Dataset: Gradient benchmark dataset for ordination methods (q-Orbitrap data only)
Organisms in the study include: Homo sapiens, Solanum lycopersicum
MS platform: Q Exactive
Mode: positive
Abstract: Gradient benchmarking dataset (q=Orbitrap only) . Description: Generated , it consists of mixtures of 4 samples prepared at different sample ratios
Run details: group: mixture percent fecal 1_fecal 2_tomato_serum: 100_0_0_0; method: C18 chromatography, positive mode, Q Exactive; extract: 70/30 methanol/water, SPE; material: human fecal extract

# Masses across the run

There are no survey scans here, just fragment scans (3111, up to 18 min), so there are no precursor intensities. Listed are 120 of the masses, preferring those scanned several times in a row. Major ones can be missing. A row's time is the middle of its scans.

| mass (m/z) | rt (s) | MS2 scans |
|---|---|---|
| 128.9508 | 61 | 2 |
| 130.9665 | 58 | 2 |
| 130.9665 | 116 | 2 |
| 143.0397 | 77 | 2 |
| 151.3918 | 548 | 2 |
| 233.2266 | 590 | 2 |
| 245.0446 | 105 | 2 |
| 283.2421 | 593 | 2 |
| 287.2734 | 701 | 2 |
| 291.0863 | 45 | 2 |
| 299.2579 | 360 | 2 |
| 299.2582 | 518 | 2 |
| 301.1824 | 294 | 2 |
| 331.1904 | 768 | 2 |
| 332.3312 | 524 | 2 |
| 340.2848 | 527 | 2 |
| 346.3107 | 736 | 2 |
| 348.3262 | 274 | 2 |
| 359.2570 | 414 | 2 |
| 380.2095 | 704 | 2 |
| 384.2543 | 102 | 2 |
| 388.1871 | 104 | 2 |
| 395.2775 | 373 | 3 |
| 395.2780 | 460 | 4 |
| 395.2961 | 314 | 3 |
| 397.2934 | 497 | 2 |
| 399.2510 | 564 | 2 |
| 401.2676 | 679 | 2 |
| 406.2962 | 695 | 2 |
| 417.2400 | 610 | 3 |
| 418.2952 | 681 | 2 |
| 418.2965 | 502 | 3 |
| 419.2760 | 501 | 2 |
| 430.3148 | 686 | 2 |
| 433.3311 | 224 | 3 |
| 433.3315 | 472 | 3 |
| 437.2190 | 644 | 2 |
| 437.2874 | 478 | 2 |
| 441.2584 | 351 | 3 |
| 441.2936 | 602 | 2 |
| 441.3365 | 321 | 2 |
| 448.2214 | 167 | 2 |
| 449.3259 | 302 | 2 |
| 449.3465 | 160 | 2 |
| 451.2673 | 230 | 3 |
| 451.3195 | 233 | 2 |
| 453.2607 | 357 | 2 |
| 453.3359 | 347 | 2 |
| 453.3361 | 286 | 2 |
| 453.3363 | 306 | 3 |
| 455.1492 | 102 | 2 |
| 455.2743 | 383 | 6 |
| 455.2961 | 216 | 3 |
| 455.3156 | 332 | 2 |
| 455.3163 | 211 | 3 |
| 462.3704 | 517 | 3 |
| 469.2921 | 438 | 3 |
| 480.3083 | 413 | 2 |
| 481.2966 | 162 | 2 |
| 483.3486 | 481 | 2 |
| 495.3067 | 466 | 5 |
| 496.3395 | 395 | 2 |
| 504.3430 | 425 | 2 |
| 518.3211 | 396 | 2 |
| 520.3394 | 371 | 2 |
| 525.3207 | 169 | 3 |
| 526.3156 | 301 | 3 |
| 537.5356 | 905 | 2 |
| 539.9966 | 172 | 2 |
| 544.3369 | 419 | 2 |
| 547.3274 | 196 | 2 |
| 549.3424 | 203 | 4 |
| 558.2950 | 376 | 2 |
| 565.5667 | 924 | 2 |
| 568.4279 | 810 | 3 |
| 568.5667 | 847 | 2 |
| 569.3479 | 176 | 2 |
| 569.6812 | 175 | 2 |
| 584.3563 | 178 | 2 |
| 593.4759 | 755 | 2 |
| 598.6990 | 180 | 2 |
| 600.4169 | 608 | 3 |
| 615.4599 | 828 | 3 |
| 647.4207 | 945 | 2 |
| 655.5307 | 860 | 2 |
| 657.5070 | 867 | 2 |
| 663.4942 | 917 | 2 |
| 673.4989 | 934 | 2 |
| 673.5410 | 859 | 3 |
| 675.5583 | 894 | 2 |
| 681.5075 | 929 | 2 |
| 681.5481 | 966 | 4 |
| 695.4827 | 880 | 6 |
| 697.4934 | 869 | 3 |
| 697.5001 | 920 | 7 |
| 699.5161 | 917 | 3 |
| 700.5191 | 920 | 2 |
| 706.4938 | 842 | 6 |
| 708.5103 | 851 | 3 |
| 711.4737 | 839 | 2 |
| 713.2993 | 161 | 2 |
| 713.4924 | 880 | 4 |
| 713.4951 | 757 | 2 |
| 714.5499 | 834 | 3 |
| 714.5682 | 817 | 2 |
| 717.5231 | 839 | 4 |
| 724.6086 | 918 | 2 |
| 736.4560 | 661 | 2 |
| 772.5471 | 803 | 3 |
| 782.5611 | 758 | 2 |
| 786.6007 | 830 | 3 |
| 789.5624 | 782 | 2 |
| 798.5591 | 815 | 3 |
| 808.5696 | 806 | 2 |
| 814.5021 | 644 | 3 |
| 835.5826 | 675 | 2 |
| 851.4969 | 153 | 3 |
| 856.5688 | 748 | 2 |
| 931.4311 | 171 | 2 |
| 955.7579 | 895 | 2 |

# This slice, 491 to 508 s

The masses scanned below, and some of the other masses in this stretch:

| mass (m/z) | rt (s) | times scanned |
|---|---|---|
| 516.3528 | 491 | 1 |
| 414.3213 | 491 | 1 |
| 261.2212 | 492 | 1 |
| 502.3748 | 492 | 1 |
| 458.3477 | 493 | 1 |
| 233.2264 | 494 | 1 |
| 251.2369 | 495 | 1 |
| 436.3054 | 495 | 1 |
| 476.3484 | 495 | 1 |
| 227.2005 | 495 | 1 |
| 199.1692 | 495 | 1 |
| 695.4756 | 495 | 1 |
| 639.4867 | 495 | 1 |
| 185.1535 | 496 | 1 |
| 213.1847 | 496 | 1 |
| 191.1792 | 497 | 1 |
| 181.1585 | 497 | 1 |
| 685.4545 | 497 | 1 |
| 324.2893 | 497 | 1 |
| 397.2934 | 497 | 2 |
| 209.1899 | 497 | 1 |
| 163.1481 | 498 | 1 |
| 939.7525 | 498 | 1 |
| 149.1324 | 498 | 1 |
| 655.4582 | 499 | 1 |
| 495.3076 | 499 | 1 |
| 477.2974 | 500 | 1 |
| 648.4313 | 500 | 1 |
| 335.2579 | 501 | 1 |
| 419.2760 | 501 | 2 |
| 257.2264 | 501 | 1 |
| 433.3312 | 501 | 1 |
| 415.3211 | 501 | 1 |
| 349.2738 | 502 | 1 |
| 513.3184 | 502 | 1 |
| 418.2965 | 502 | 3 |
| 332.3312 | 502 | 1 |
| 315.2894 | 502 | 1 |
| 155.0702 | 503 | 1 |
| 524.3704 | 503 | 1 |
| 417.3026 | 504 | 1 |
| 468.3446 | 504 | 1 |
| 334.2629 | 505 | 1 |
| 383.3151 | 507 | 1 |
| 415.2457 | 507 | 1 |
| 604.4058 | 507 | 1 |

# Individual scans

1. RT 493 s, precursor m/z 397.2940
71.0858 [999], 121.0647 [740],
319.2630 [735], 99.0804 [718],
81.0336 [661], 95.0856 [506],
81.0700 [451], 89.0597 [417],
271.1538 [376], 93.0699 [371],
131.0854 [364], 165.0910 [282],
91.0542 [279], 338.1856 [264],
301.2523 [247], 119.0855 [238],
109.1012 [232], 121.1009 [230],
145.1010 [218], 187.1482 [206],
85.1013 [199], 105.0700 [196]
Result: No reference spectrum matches. Formula candidates: C23H41O5+ 0.50. Top candidate: [M+H]+ of C23H40O5. If C23H41O5+: assigned ions: 319.2630 C21H35O2+, 121.0647 C8H9O+, 99.0804 C6H11O+, 71.0858 C5H11+.

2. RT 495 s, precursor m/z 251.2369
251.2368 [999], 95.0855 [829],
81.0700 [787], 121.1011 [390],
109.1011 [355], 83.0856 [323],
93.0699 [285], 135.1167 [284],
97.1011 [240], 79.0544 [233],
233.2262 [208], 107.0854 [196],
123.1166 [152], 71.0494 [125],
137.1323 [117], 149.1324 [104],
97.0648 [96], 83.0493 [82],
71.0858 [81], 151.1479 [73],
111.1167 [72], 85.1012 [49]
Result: Assigned ions: 109.1011 C8H13+, 97.1011 C7H13+, 95.0855 C7H11+, 93.0699 C7H9+, 83.0856 C6H11+, 81.0700 C6H9+. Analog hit: FA 16:1 | [M+H-H2O]+ | delta +14.0157 | +CH2. That gives C17H31O+. Probably one more CH2 (methylated form or homolog); the site is not known. The scaffold is a hypothesis.

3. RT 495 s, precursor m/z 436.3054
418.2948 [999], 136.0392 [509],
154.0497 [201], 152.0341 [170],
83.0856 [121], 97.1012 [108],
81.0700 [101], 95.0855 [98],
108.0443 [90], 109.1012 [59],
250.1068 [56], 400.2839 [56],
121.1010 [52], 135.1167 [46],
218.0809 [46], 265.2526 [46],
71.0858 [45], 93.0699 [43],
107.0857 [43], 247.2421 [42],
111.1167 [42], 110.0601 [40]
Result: Fragment formulas: 418.2948 C25H40NO4+, 154.0497 C7H8NO3+, 152.0341 C7H6NO3+, 136.0392 C7H6NO2+, 97.1012 C7H13+, 83.0856 C6H11+. Composition C25H42NO5+; not identified further. Class: Benzene and substituted derivatives.

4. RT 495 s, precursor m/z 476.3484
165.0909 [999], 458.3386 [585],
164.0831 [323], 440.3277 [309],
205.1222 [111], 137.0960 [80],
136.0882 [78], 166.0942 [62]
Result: Assigned ions: 458.3386 C27H44N3O3+, 440.3277 C27H42N3O2+, 205.1222 C13H17O2+, 165.0909 C10H13O2+, 137.0960 C9H13O+. Formula only (level 4): C27H45N3O4, [M+H]+.

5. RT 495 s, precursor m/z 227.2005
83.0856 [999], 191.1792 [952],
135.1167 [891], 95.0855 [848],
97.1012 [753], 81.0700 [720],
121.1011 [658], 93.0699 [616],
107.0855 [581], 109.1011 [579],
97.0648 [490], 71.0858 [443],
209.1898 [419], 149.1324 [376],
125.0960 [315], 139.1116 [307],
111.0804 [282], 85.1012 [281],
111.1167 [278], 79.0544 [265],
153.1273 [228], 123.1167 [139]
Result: Assigned ions: 191.1792 C14H23+, 95.0855 C7H11+, 83.0856 C6H11+. Ion C14H27O2+, likely [M+H]+ of C14H26O2; structure open.
Structure candidates, most likely first:
  0.13 delta-Tetradecalactone, CCCCCCCCCC1CCCC(=O)O1 as [M+H]+
  0.07 gamma-Tetradecalactone, CCCCCCCCCCC1CCC(=O)O1 as [M+H]+
  0.06 hydroxytetradecanoate, CCCCCCCCCCCC(O)CC(=O)O as [M+H-H2O]+
  0.74 not listed

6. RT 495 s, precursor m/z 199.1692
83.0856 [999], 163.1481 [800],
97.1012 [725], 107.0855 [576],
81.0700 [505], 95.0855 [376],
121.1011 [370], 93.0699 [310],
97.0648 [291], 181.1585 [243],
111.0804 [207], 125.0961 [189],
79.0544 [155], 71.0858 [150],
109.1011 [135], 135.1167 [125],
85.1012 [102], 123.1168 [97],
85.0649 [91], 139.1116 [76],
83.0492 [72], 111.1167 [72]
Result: Assigned product ions: 163.1481 C12H19+, 97.1012 C7H13+, 83.0856 C6H11+. [M+H]+ of C12H22O2: 5-Dodecanolide, CCCCCCCC1CCCC(=O)O1, or an isomer much like it. Class: Lactones.
Structure candidates for C12H22O2 [M+H]+, most likely first:
  0.35 5-Dodecanolide, CCCCCCCC1CCCC(=O)O1
  0.05 gamma-Dodecalactone, CCCCCCCCC1CCC(=O)O1
  0.05 7-Hexyloxepan-2-one, CCCCCCC1CCCCC(=O)O1
  0.55 not listed

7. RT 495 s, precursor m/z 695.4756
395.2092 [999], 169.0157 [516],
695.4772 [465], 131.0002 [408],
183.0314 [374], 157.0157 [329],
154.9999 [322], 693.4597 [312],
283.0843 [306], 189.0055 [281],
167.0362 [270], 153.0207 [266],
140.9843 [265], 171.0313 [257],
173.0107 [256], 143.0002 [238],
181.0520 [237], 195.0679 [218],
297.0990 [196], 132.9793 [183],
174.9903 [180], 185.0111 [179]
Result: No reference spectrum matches. Formula candidates: C38H68N2O7P+ 0.12.

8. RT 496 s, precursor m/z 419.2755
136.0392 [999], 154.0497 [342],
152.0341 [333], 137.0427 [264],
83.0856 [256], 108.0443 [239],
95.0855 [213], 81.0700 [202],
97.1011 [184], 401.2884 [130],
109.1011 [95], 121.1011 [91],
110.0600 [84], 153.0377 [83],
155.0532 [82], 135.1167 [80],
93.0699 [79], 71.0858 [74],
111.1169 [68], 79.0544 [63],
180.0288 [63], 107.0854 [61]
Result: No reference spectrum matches. No confident formula. By mass alone: 154.0497 C7H8NO3+, 108.0443 C6H6NO+, 95.0855 C7H11+, 83.0856 C6H11+, 81.0700 C6H9+.

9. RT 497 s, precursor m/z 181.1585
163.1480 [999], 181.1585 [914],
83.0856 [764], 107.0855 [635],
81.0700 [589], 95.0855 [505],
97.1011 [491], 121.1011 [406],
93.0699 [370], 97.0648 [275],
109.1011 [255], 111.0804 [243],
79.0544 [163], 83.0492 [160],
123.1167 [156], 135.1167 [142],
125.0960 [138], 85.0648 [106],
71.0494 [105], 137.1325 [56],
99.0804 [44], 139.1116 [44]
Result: Comes out with scan 6, and together they fit one molecule, C12H22O2, as [M+H]+ there and [M+H-H2O]+ here. The ion is then C12H21O+.

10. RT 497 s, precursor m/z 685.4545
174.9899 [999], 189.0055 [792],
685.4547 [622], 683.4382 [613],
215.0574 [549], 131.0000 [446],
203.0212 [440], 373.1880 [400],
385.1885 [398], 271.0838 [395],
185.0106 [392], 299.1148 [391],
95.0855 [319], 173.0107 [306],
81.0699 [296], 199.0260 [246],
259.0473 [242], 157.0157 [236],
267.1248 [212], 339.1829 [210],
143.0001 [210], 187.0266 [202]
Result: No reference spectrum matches. Formula candidates: C36H66N2O8P+ 0.10. By mass alone: 95.0855 C7H11+, 81.0699 C6H9+.

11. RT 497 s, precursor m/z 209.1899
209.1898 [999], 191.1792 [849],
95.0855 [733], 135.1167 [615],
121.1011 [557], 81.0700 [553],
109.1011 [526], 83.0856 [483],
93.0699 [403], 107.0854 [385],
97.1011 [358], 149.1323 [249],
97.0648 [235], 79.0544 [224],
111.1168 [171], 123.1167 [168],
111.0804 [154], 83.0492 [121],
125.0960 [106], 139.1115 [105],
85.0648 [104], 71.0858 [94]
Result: Elutes with scan 5, and together they fit one molecule, C14H26O2, as [M+H]+ there and [M+H-H2O]+ here. That would make the ion C14H25O+.

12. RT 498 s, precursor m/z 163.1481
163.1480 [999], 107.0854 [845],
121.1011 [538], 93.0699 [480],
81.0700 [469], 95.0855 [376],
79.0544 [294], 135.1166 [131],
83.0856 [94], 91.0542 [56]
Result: Appears at about the same time as scan 6, and the two masses fit one molecule, C12H22O2, as [M+H]+ there and [M+H-2H2O]+ here. The ion is then C12H19+.

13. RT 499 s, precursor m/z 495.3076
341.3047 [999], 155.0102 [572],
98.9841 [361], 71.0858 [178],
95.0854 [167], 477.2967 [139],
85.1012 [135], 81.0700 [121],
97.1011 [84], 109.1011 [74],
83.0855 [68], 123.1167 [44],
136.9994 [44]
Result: Assigned ions: 341.3047 C21H41O3+, 155.0102 C3H8O5P+, 98.9841 H4O4P+, 71.0858 C5H11+. Composition C24H48O8P+; not identified further. Class: Glycerophospholipids.

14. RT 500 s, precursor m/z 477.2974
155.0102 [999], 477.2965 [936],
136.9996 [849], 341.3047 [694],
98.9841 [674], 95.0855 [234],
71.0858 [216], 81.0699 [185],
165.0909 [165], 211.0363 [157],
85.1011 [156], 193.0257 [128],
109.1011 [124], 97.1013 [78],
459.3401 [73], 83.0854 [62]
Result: Assigned product ions: 341.3047 C21H41O3+, 155.0102 C3H8O5P+, 136.9996 C3H6O4P+, 98.9841 H4O4P+, 95.0855 C7H11+, 71.0858 C5H11+. Likely the lipid LPG 18:0 (C24H49O9P, [M+H-2H2O]+).

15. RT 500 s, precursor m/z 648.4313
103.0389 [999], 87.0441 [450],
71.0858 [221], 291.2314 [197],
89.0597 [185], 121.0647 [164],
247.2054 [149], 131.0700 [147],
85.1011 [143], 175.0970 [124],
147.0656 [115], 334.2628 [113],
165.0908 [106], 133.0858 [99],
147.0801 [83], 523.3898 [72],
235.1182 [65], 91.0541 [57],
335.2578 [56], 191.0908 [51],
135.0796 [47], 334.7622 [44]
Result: Assigned ions: 291.2314 C19H31O2+, 103.0389 C4H7O3+, 87.0441 C4H7O2+, 71.0858 C5H11+. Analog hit: Nonoxynol-9 | CCCCCCCCCc1ccc(OCCOCCOCCOCCOCCOCCOCCOCCOCCO)cc1 | [M+NH4]+ | delta +13.9793 | +O -H2. Formula C33H58O11, [M+NH4]+. Treat the relationship as a lead only.

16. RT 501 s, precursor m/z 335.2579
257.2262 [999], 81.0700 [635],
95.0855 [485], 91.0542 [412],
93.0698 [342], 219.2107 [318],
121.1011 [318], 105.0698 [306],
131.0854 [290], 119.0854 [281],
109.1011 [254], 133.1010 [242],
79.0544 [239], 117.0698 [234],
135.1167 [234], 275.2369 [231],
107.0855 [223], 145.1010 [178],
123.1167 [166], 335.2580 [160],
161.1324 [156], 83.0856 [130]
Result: Peaks explained: 257.2262 C19H29+, 95.0855 C7H11+, 81.0700 C6H9+. Composition C21H35O3+; not identified further.

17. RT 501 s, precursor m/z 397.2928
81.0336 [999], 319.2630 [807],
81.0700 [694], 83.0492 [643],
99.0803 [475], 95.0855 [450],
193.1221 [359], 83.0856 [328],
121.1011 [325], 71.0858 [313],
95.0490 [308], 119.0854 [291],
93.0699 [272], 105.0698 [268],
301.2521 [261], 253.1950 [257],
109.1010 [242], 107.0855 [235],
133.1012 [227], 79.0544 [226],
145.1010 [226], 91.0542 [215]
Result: Fragment formulas: 319.2630 C21H35O2+, 81.0700 C6H9+, 81.0336 C5H5O+. Tentative composition C23H41O5+.

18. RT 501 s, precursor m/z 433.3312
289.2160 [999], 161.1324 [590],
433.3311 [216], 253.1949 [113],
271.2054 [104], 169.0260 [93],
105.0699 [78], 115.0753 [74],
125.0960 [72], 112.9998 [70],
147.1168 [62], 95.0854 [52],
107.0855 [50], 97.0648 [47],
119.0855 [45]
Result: Peaks explained: 289.2160 C19H29O2+, 271.2054 C19H27O+, 161.1324 C12H17+. Ion C27H45O4+, likely [M+H]+ of C27H44O4; structure open. Class: Prenol lipids.
Structure candidates for C27H44O4 [M+H]+, most likely first:
  0.19 Gitogenin, CC1CCC2(OC1)OC1CC3C4CCC5CC(O)C(O)CC5(C)C4CCC3(C)C1C2C
  0.11 CC1CCC2(OC1)OC1CC3C4CCC5C(O)C(O)CCC5(C)C4CCC3(C)C1C2C
  0.07 Chlorogenin, CC1CCC2(OC1)OC1CC3C4CC(O)C5CC(O)CCC5(C)C4CCC3(C)C1C2C
  0.06 5beta-spirostan-1beta,3alpha-diol, CC1CCC2(OC1)OC1CC3C4CCC5CC(O)CC(O)C5(C)C4CCC3(C)C1C2C
  0.05 CC1CCC2(OC1)OC1CC3C4CC(O)C5CCC(O)CC5(C)C4CCC3(C)C1C2C
  0.52 not listed

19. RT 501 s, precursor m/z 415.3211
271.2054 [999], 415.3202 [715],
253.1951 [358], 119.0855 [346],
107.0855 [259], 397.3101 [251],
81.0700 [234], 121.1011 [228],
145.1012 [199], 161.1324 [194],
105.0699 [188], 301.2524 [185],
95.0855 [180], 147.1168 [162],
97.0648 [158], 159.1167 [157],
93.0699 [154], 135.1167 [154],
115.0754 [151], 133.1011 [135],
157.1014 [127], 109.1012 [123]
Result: Assigned product ions: 271.2054 C19H27O+, 253.1951 C19H25+, 119.0855 C9H11+. Ion C27H43O3+, likely [M+H]+ of C27H42O3; structure open. Class: Steroids and steroid derivatives.
Structure candidates for C27H42O3 [M+H]+, most likely first:
  0.14 Pseudodiosgenin, CC1=C(CCC(C)CO)OC2CC3C4CC=C5CC(O)CCC5(C)C4CCC3(C)C12
  0.14 diosgenin, CC1CCC2(OC1)OC1CC3C4CC=C5CC(O)CCC5(C)C4CCC3(C)C1C2C
  0.14 CC(C)CCCC1C(=O)OCC23CCC4C(CC=C5CC(O)CCC54C)C2CCC13
  0.04 CC1CCC2(OC1)OC1CC3C4CC=C5CC(O)CCC5(C)C4CCC3C1(C)C2C
  0.54 not listed

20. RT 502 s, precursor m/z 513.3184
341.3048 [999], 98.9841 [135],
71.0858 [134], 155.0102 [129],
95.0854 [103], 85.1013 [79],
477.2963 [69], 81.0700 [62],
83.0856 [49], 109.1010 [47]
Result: Appears at about the same time as scan 14, and together they fit one molecule, C24H49O9P, as [M+H-2H2O]+ there and [M+H]+ here. That would make the ion C24H50O9P+.

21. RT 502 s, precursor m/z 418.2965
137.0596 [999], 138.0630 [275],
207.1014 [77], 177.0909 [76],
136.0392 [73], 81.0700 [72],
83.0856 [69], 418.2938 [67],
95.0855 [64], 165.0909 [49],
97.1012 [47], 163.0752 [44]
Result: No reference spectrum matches. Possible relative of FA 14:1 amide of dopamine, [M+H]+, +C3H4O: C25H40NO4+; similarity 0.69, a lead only. Formula candidates: C25H40NO4+ 0.63. If C25H40NO4+: assigned ions: 207.1014 C12H15O3+, 137.0596 C8H9O2+.

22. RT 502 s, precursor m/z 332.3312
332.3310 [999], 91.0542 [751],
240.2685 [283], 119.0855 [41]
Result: [M]+ of C23H42N: Benzyl-dimethyl-tetradecylammonium, CCCCCCCCCCCCCC[N+](C)(C)Cc1ccccc1, or an isomer much like it. Class: Benzene and substituted derivatives.

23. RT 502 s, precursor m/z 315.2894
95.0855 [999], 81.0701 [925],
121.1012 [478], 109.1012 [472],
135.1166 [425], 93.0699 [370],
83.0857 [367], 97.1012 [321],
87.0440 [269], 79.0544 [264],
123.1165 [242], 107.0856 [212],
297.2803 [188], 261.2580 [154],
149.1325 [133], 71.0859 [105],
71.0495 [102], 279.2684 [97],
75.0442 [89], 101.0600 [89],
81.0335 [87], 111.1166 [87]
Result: Assigned product ions: 109.1012 C8H13+, 97.1012 C7H13+, 95.0855 C7H11+, 93.0699 C7H9+, 83.0857 C6H11+, 81.0701 C6H9+. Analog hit: Avocadene 1-acetate | C=CCCCCCCCCCCCC(O)CC(O)COC(C)=O | [M+H]+ | delta -13.9793 | +H2 -O. That gives C19H38O3 ([M+H]+). The scaffold is a hypothesis.

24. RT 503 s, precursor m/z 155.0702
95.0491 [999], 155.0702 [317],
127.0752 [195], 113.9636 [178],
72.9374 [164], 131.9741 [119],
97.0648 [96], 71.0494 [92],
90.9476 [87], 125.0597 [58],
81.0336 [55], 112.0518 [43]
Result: Peaks explained: 127.0752 C7H11O2+, 95.0491 C6H7O+. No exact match. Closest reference: 3,4-Dimethoxy-5-hydroxybenzaldehyde, COc1cc(C=O)cc(O)c1OC ([M+H]+ 183.0652), shifted by -27.9949 (-CO). That gives C8H10O3 ([M+H]+). Treat the relationship as a lead only.

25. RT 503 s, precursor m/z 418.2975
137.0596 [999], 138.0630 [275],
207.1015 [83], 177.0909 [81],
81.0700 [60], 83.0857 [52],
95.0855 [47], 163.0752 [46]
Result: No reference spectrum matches. Formula candidates: C22H44NO4S+ 0.23. By mass alone: 83.0857 C6H11+, 81.0700 C6H9+.

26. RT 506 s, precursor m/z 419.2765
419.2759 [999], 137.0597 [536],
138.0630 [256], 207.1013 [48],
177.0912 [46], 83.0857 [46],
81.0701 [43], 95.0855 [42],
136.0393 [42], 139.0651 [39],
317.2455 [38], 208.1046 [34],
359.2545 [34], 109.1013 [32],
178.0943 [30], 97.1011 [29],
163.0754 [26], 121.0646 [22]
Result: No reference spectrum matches. No confident formula. By mass alone: 137.0597 C8H9O2+, 109.1013 C8H13+, 95.0855 C7H11+, 83.0857 C6H11+, 81.0701 C6H9+.

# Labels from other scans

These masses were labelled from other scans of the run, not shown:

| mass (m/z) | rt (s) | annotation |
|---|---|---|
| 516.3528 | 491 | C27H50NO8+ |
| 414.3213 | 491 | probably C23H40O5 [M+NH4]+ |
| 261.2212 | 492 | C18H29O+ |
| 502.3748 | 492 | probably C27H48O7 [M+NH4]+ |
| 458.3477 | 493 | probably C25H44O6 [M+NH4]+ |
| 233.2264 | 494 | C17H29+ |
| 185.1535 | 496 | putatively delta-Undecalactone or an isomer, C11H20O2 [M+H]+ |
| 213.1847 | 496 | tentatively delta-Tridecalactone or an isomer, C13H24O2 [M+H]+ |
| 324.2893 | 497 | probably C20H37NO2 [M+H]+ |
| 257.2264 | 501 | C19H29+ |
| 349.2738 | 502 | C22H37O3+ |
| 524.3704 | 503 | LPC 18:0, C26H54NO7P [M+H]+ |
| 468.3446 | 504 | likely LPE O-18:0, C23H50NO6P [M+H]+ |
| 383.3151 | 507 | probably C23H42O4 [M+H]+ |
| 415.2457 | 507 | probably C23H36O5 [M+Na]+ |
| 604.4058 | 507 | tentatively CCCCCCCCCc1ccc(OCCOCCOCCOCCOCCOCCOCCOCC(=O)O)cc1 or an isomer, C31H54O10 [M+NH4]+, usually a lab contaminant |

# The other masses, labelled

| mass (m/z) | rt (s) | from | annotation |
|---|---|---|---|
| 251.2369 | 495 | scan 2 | C17H31O+ |
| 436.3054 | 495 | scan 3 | C25H42NO5+ |
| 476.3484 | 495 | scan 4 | probably C27H45N3O4 [M+H]+ |
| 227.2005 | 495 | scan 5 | probably C14H26O2 [M+H]+ |
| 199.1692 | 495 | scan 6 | 5-Dodecanolide or an isomer, C12H22O2 [M+H]+ |
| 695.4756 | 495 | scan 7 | unknown |
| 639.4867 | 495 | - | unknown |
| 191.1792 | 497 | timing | probably [M+H-2H2O]+ of the molecule that gives 227.2005 (C14H26O2) |
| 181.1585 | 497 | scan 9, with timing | probably [M+H-H2O]+ of the molecule that gives 199.1692 (5-Dodecanolide or an isomer) |
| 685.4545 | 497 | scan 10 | unknown |
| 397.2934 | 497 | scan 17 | tentatively C23H41O5+ |
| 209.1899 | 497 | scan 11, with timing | probably [M+H-H2O]+ of the molecule that gives 227.2005 (C14H26O2) |
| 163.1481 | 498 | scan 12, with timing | probably [M+H-2H2O]+ of the molecule that gives 199.1692 (5-Dodecanolide or an isomer) |
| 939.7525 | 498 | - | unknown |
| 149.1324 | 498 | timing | probably [M+H-2H2O]+ of the molecule that gives 185.1535 (putatively delta-Undecalactone or an isomer) |
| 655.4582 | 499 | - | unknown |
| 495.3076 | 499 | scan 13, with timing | probably [M+H-H2O]+ of the molecule that gives 477.2974 (likely LPG 18:0) |
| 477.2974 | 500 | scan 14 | likely LPG 18:0, C24H49O9P [M+H-2H2O]+ |
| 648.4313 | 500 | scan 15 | probably C33H58O11 [M+NH4]+ |
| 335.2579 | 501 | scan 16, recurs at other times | C21H35O3+ (perhaps background, or a peak's tail) |
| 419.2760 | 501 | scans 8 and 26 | unknown |
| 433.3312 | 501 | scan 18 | probably C27H44O4 [M+H]+ |
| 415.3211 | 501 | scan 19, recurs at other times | probably C27H42O3 [M+H]+ (perhaps background, or a peak's tail) |
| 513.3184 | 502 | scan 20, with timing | probably [M+H]+ of the molecule that gives 477.2974 (likely LPG 18:0) |
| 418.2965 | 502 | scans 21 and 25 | unknown |
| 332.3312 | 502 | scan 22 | Benzyl-dimethyl-tetradecylammonium or an isomer, C23H42N [M]+, usually a lab contaminant |
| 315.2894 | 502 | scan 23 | probably C19H38O3 [M+H]+ |
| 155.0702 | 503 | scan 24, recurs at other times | probably C8H10O3 [M+H]+ (perhaps background, or a peak's tail) |
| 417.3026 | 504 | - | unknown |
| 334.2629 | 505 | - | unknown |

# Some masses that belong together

- At 495 s, 3 masses probably come from one molecule, C14H26O2: 227.2005 [M+H]+, 209.1899 [M+H-H2O]+ and 191.1792 [M+H-2H2O]+.
- At 495 s, 3 masses probably come from one molecule, 5-Dodecanolide or an isomer (C12H22O2): 199.1692 [M+H]+, 181.1585 [M+H-H2O]+ and 163.1481 [M+H-2H2O]+.
- At 496 s, 2 masses probably come from one molecule, putatively delta-Undecalactone or an isomer (C11H20O2): 185.1535 [M+H]+ and 149.1324 [M+H-2H2O]+.
- At 500 s, 3 masses probably come from one molecule, likely LPG 18:0 (C24H49O9P): 477.2974 [M+H-2H2O]+, 513.3184 [M+H]+ and 495.3076 [M+H-H2O]+.